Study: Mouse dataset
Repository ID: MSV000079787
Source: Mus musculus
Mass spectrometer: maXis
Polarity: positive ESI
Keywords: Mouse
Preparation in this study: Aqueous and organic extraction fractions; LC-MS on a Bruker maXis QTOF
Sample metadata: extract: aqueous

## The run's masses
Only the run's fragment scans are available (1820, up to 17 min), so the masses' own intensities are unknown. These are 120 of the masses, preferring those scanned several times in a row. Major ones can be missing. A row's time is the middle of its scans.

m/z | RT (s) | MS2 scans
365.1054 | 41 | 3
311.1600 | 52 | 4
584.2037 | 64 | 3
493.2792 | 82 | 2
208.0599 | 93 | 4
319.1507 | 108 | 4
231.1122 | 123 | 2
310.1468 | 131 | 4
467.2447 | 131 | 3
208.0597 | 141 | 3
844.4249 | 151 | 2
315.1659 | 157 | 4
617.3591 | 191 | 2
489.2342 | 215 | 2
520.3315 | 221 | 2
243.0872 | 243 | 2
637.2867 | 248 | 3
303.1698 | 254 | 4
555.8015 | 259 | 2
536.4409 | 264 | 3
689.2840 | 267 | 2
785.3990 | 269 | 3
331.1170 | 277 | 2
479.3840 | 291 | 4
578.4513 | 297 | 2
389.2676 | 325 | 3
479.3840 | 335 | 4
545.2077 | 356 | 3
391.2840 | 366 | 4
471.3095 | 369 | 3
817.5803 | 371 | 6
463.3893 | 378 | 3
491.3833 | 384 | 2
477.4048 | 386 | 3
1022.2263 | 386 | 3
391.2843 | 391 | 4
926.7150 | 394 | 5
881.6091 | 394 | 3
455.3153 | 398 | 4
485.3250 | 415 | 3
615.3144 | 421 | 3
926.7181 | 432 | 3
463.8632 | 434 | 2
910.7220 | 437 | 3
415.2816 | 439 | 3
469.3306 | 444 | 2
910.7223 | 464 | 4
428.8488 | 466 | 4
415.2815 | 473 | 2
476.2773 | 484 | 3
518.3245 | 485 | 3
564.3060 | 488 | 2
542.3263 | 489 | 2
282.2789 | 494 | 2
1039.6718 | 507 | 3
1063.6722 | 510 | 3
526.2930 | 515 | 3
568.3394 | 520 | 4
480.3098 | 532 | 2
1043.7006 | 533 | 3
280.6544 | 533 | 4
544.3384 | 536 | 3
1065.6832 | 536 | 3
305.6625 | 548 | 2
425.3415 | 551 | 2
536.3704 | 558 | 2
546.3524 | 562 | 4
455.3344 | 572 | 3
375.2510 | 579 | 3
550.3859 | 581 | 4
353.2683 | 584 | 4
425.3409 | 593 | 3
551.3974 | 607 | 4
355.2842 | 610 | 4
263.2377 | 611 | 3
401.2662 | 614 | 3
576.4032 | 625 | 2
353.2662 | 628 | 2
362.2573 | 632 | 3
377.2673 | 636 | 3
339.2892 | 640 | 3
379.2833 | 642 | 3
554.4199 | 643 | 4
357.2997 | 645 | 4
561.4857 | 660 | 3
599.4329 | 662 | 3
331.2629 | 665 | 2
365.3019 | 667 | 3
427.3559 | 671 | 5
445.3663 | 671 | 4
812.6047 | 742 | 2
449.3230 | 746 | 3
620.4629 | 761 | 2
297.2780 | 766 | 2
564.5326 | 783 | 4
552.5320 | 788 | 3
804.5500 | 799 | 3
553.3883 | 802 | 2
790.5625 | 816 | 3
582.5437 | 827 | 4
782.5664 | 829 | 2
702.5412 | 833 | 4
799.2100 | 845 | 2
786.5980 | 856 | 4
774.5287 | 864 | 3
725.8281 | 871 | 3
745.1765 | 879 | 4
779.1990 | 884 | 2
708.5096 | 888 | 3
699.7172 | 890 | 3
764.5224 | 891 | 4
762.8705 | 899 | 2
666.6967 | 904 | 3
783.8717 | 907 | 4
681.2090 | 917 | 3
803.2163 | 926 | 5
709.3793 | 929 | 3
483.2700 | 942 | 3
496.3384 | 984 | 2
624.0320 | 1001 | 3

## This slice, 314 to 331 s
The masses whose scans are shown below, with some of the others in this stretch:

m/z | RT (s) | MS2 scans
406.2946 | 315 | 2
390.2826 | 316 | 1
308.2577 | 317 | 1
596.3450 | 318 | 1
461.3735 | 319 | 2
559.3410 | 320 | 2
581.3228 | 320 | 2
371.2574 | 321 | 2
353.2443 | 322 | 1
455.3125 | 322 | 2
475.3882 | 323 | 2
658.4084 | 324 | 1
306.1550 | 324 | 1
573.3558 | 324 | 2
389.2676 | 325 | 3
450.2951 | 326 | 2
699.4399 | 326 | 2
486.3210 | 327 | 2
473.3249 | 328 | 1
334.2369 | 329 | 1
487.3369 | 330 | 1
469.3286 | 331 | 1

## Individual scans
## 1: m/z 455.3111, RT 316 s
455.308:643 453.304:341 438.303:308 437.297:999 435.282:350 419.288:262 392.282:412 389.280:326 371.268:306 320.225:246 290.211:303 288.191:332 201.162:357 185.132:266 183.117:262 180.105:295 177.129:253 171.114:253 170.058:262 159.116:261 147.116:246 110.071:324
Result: Precursor loses 2 H2O to 419.288. Small ions: 159.116 C12H15+, 147.116 C11H15+.

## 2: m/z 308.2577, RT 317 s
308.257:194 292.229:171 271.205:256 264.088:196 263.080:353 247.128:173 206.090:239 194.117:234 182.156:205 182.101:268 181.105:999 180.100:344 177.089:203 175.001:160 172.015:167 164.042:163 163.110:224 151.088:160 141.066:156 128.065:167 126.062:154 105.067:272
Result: Best ion formula, uncertain: C19H34NO2+. Some main peaks are unassigned, so the spectrum may be mixed.

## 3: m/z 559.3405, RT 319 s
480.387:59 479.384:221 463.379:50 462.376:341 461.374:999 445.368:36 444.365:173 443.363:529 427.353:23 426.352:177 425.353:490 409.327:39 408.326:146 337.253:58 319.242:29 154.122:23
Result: Ion C28H51N2O7S+, likely [M+H]+ of C28H50N2O7S; structure open. Estimated probability 0.93. Class: Steroids and steroid derivatives.
Peak assignments:
  337.253 C21H37OS+
  408.326 C25H46NOS+
  425.353 C25H49N2OS+
  443.363 C25H51N2O2S+
  461.374 C28H49N2O3+
  479.384 C28H51N2O4+
Ranked candidates for C28H50N2O7S [M+H]+:
  0.17 CC(CCC(=O)NCCCCN)C1CCC2C3C(O)CC4CC(OS(=O)(=O)O)CCC4(C)C3CC(O)C12C (in silico)
  0.04 CC(CCC(=O)NCCCCN)C1CCC2C3C(O)CC4CC(O)CCC4(C)C3CC(OS(=O)(=O)O)C12C (in silico)
  0.03 CC(CCC(=O)NCCCCN)C1CCC2C3C(OS(=O)(=O)O)CC4CC(O)CCC4(C)C3CC(O)C12C (in silico)
  0.76 something else

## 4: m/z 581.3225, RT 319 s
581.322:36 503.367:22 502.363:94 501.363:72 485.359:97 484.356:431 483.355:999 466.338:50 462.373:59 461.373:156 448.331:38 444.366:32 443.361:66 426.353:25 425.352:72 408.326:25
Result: Appears at about the same time as scan 3, and the two masses fit one molecule, C28H50N2O7S, as [M+H]+ there and [M+Na]+ here. That would make the ion C28H50N2NaO7S+.
Peak assignments:
  443.361 C26H48N2NaO2+
  483.355 C28H48N2NaO3+
  501.363 C28H50N2NaO4+
  581.322 precursor
Ranked candidates for C28H50N2O7S [M+Na]+:
  0.13 CC(CCC(=O)NCCCCN)C1CCC2C3C(O)CC4CC(OS(=O)(=O)O)CCC4(C)C3CC(O)C12C (in silico)
  0.05 CC(CCC(=O)NCCCCN)C1CCC2C3C(O)CC4CC(O)CCC4(C)C3CC(OS(=O)(=O)O)C12C (in silico)
  0.04 CC(CCC(=O)NCCCCN)C1CCC2C3C(OS(=O)(=O)O)CC4CC(O)CCC4(C)C3CC(O)C12C (in silico)
  0.78 something else

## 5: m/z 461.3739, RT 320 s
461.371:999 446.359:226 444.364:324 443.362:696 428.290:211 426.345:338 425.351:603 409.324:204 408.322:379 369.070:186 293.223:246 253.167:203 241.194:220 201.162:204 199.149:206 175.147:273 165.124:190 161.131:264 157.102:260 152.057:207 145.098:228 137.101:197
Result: Best ion formula, uncertain: C28H49N2O3+.

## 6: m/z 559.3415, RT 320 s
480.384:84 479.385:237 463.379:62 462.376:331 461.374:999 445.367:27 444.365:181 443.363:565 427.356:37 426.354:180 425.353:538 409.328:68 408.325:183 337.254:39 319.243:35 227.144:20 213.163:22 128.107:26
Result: Ion C28H51N2O7S+, likely [M+H]+ of C28H50N2O7S; structure open. Estimated probability 0.93. Class: Steroids and steroid derivatives.
Peak assignments:
  425.353 C25H49N2OS+
  443.363 C25H51N2O2S+
  461.374 C28H49N2O3+
  479.385 C28H51N2O4+
Ranked candidates for C28H50N2O7S [M+H]+:
  0.17 CC(CCC(=O)NCCCCN)C1CCC2C3C(O)CC4CC(OS(=O)(=O)O)CCC4(C)C3CC(O)C12C (in silico)
  0.04 CC(CCC(=O)NCCCCN)C1CCC2C3C(O)CC4CC(O)CCC4(C)C3CC(OS(=O)(=O)O)C12C (in silico)
  0.03 CC(CCC(=O)NCCCCN)C1CCC2C3C(OS(=O)(=O)O)CC4CC(O)CCC4(C)C3CC(O)C12C (in silico)
  0.76 something else

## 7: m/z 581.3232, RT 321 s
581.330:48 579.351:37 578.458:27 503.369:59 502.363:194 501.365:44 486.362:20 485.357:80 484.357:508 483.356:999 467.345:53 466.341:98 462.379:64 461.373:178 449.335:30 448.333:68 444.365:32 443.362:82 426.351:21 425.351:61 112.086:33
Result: Elutes with scan 3, and the two masses fit one molecule, C28H50N2O7S, as [M+H]+ there and [M+Na]+ here. The ion is then C28H50N2NaO7S+.
Peak assignments:
  443.362 C26H48N2NaO2+
  483.356 C28H48N2NaO3+
  485.357 C26H49N2O6+
  501.365 C28H50N2NaO4+
Ranked candidates for C28H50N2O7S [M+Na]+:
  0.13 CC(CCC(=O)NCCCCN)C1CCC2C3C(O)CC4CC(OS(=O)(=O)O)CCC4(C)C3CC(O)C12C (in silico)
  0.05 CC(CCC(=O)NCCCCN)C1CCC2C3C(O)CC4CC(O)CCC4(C)C3CC(OS(=O)(=O)O)C12C (in silico)
  0.04 CC(CCC(=O)NCCCCN)C1CCC2C3C(OS(=O)(=O)O)CC4CC(O)CCC4(C)C3CC(O)C12C (in silico)
  0.78 something else

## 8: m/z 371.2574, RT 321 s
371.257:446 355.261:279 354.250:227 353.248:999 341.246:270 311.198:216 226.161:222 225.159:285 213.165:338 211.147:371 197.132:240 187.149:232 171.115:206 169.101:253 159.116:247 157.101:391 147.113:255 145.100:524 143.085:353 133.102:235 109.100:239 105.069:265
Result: The ion is C24H35O3+. Estimated probability 1.00.
Peak assignments:
  105.069 C8H9+
  109.100 C8H13+
  143.085 C11H11+
  145.100 C11H13+
  157.101 C12H13+
  159.116 C12H15+
  169.101 C13H13+
  197.132 C15H17+
  211.147 C16H19+
  311.198 C21H27O2+
  341.246 C23H33O2+
  353.248 C24H33O2+
  371.257 precursor

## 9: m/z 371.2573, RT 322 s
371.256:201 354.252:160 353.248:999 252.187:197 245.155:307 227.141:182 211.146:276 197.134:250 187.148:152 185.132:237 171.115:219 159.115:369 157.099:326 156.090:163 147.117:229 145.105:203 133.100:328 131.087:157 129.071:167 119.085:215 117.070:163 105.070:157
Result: The ion is C24H35O3+. Estimated probability 1.00.
Peak assignments:
  105.070 C8H9+
  117.070 C9H9+
  119.085 C9H11+
  133.100 C10H13+
  147.117 C11H15+
  159.115 C12H15+
  171.115 C13H15+
  185.132 C14H17+
  187.148 C14H19+
  211.146 C16H19+
  227.141 C16H19O+
  252.187 C19H24+•
  353.248 C24H33O2+
  371.256 precursor

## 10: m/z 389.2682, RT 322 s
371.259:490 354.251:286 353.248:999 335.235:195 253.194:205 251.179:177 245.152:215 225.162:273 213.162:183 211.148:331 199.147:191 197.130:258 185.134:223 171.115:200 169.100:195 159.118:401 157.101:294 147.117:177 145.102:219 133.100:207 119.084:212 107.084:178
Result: Ion C24H37O4+, likely [M+H-2H2O]+ of C24H40O6; structure open. Estimated probability 0.80. Class: Steroids and steroid derivatives.
Peak assignments:
  107.084 C8H11+
  133.100 C10H13+
  147.117 C11H15+
  157.101 C12H13+
  169.100 C13H13+
  199.147 C15H19+
  211.148 C16H19+
  213.162 C16H21+
  225.162 C17H21+
  245.152 C16H21O2+
  253.194 C19H25+
  335.235 C24H31O+
  353.248 C24H33O2+
  371.259 C24H35O3+
Ranked candidates:
  0.11 3beta,7alpha,12alpha-Trihydroxychol-5-en-24-oic Acid, CC(CCC(=O)O)C1CCC2C3C(O)C=C4CC(O)CCC4(C)C3CC(O)C12C as [M+H-H2O]+
  0.05 CC(CCC(=O)O)C1CCC2C3C(O)C(O)C4CC(O)CCC4(C)C3CC(O)C12C as [M+H-2H2O]+
  0.04 CC(CCC(=O)O)C1CCC2C3C(=O)C(O)C4CC(O)CCC4(C)C3CCC12C as [M+H-H2O]+
  0.80 something else

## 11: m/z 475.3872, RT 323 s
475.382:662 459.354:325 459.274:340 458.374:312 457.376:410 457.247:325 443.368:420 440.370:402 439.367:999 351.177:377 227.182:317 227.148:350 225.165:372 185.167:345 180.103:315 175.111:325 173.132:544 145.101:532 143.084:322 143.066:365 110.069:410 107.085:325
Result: Formula candidates: C29H51N2O3+, score 0.66. The first would be C29H50N2O3 as [M+H]+. Assuming C29H51N2O3+: fragments: 459.354 C28H47N2O3+, 457.376 C29H49N2O2+, 439.367 C29H47N2O+, 175.111 C12H15O+, 173.132 C13H17+, 145.101 C11H13+, 143.084 C11H11+, 107.085 C8H11+. Precursor loses H2O to 457.376.

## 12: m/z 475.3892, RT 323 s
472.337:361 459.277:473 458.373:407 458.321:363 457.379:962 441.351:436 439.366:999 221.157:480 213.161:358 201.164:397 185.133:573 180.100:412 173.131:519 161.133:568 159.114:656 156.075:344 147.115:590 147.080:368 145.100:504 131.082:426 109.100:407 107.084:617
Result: Best ion formula, uncertain: C29H51N2O3+.

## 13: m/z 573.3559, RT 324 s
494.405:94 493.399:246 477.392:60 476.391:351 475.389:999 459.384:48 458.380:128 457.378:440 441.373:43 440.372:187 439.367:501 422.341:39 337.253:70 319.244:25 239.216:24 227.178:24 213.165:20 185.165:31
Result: Ion C29H53N2O7S+, likely [M+H]+ of C29H52N2O7S; structure open. Estimated probability 0.96. Class: Steroids and steroid derivatives.
Peak assignments:
  337.253 C21H37OS+
  457.378 C26H53N2O2S+
  475.389 C29H51N2O3+
  493.399 C29H53N2O4+
Ranked candidates for C29H52N2O7S [M+H]+:
  0.17 CC(CCC(=O)NCCCCCN)C1CCC2C3C(O)CC4CC(OS(=O)(=O)O)CCC4(C)C3CC(O)C12C (in silico)
  0.03 CC(CCC(=O)NCCCCCN)C1CCC2C3C(O)CC4CC(O)CCC4(C)C3CC(OS(=O)(=O)O)C12C (in silico)
  0.80 something else

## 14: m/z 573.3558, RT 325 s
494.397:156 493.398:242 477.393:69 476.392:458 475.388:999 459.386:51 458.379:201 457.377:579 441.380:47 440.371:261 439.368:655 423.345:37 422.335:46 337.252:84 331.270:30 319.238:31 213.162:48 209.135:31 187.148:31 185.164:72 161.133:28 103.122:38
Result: Ion C29H53N2O7S+, likely [M+H]+ of C29H52N2O7S; structure open. Estimated probability 0.95. Class: Steroids and steroid derivatives.
Peak assignments:
  185.164 C10H21N2O+
  213.162 C16H21+
  337.252 C16H37N2O3S+
  439.368 C26H51N2OS+
  475.388 C29H51N2O3+
  493.398 C29H53N2O4+
Ranked candidates for C29H52N2O7S [M+H]+:
  0.17 CC(CCC(=O)NCCCCCN)C1CCC2C3C(O)CC4CC(OS(=O)(=O)O)CCC4(C)C3CC(O)C12C (in silico)
  0.03 CC(CCC(=O)NCCCCCN)C1CCC2C3C(O)CC4CC(O)CCC4(C)C3CC(OS(=O)(=O)O)C12C (in silico)
  0.80 something else

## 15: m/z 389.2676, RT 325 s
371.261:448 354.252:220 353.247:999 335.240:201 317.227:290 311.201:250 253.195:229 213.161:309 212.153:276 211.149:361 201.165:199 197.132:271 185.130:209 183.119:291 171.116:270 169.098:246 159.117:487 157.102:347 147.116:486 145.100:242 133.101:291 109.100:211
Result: The ion is C24H37O4+.

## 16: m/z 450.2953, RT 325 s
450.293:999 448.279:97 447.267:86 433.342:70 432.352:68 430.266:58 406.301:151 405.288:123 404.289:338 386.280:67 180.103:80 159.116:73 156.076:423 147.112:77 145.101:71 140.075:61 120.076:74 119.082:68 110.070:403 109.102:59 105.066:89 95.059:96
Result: The ion is C24H40N3O5+. Estimated probability 0.91. Class: Carboxylic acids and derivatives.
Peak assignments:
  105.066 C3H9N2O2+
  110.070 C5H8N3+
  120.076 C3H10N3O2+
  145.101 C11H13+
  147.112 C6H15N2O2+
  156.076 C6H10N3O2+
  159.116 C12H15+
  386.280 C23H36N3O2+
  404.289 C23H38N3O3+
  450.293 precursor

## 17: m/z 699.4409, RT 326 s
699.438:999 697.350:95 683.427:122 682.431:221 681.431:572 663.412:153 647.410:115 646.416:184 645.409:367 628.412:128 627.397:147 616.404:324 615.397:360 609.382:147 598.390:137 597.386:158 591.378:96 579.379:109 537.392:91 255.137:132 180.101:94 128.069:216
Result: Formula candidates: C36H63N2O11+, score 0.73. The first would be C36H62N2O11 as [M+H]+. Assuming C36H63N2O11+: fragments: 681.431 C36H61N2O10+, 647.410 C32H59N2O11+, 646.416 C33H60NO11+, 645.409 C36H57N2O8+, 627.397 C36H55N2O7+, 616.404 C32H58NO10+, 615.397 C35H55N2O7+, 598.390 C32H56NO9+, 597.386 C35H53N2O6+, 537.392 C35H53O4+, 255.137 C17H19O2+, 180.101 C10H14NO2+, 128.069 C6H10NO2+. Precursor loses H2O to 681.431, 3 H2O to 645.409.

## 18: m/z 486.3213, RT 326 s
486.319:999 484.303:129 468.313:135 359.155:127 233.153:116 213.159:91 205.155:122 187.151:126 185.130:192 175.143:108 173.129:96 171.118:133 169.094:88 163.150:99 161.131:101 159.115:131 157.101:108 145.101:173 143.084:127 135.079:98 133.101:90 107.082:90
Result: Best ion formula, uncertain: C29H44NO5+.

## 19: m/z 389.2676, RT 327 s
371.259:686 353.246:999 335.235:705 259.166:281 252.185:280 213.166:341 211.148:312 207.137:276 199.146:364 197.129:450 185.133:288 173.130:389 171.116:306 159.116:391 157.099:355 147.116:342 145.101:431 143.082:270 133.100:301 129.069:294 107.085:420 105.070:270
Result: Ion C24H37O4+, likely [M+H]+ of C24H36O4; structure open. Estimated probability 0.83. Class: Steroids and steroid derivatives.
Peak assignments:
  105.070 C8H9+
  107.085 C8H11+
  129.069 C10H9+
  133.100 C10H13+
  145.101 C11H13+
  147.116 C11H15+
  159.116 C12H15+
  171.116 C13H15+
  199.146 C15H19+
  207.137 C13H19O2+
  211.148 C16H19+
  252.185 C19H24+•
  335.235 C24H31O+
  353.246 C24H33O2+
Ranked candidates for C24H40O6 [M+H-2H2O]+:
  0.11 CC(CCC(=O)O)C1CCC2C3C(O)C(O)C4CC(O)CCC4(C)C3CC(O)C12C
  0.89 something else

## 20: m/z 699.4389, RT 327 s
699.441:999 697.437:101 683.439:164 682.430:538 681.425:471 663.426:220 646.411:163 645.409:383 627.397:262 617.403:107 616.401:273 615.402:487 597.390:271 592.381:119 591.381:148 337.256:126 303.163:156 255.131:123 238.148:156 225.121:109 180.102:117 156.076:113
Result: Precursor loses H2O to 681.425. Small ions: 156.076 C6H10N3O2+.

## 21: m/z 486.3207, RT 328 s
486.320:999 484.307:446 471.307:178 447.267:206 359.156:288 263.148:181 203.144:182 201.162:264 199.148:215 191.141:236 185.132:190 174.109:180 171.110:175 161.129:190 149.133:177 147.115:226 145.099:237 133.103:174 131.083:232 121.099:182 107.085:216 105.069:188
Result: Best ion formula, uncertain: C29H44NO5+.

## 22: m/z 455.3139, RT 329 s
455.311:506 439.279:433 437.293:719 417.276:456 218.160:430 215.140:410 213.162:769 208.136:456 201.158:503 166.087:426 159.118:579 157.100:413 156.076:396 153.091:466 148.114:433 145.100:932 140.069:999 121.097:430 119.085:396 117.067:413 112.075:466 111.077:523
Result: Best ion formula, uncertain: C29H43O4+. This ion alone may not settle the call. Some main peaks are unassigned, so the spectrum may be mixed.

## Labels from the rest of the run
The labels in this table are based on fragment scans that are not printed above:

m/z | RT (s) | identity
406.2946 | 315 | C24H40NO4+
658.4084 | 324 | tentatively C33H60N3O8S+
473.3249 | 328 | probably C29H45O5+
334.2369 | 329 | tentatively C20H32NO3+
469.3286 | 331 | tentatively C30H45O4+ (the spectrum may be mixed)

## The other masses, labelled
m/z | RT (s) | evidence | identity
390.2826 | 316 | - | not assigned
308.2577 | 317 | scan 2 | tentatively C19H34NO2+ (the spectrum may be mixed)
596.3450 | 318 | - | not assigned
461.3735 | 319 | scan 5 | tentatively C28H49N2O3+
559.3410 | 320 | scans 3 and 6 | probably C28H50N2O7S [M+H]+
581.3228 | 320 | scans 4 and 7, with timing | probably [M+Na]+ of the molecule that gives 559.3410 (C28H50N2O7S)
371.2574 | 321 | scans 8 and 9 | C24H35O3+
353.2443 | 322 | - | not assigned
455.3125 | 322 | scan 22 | tentatively C29H43O4+ (the spectrum may be mixed)
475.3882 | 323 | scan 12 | tentatively C29H51N2O3+
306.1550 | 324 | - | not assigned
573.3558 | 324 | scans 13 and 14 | probably C29H52N2O7S [M+H]+
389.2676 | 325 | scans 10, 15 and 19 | probably C24H40O6 [M+H-2H2O]+
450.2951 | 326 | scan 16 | C24H40N3O5+
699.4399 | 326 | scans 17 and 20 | not assigned
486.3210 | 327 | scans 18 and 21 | tentatively C29H44NO5+
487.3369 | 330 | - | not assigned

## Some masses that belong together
- At 320 s, 2 masses probably come from one molecule, C28H50N2O7S: 559.3410 [M+H]+ and 581.3228 [M+Na]+.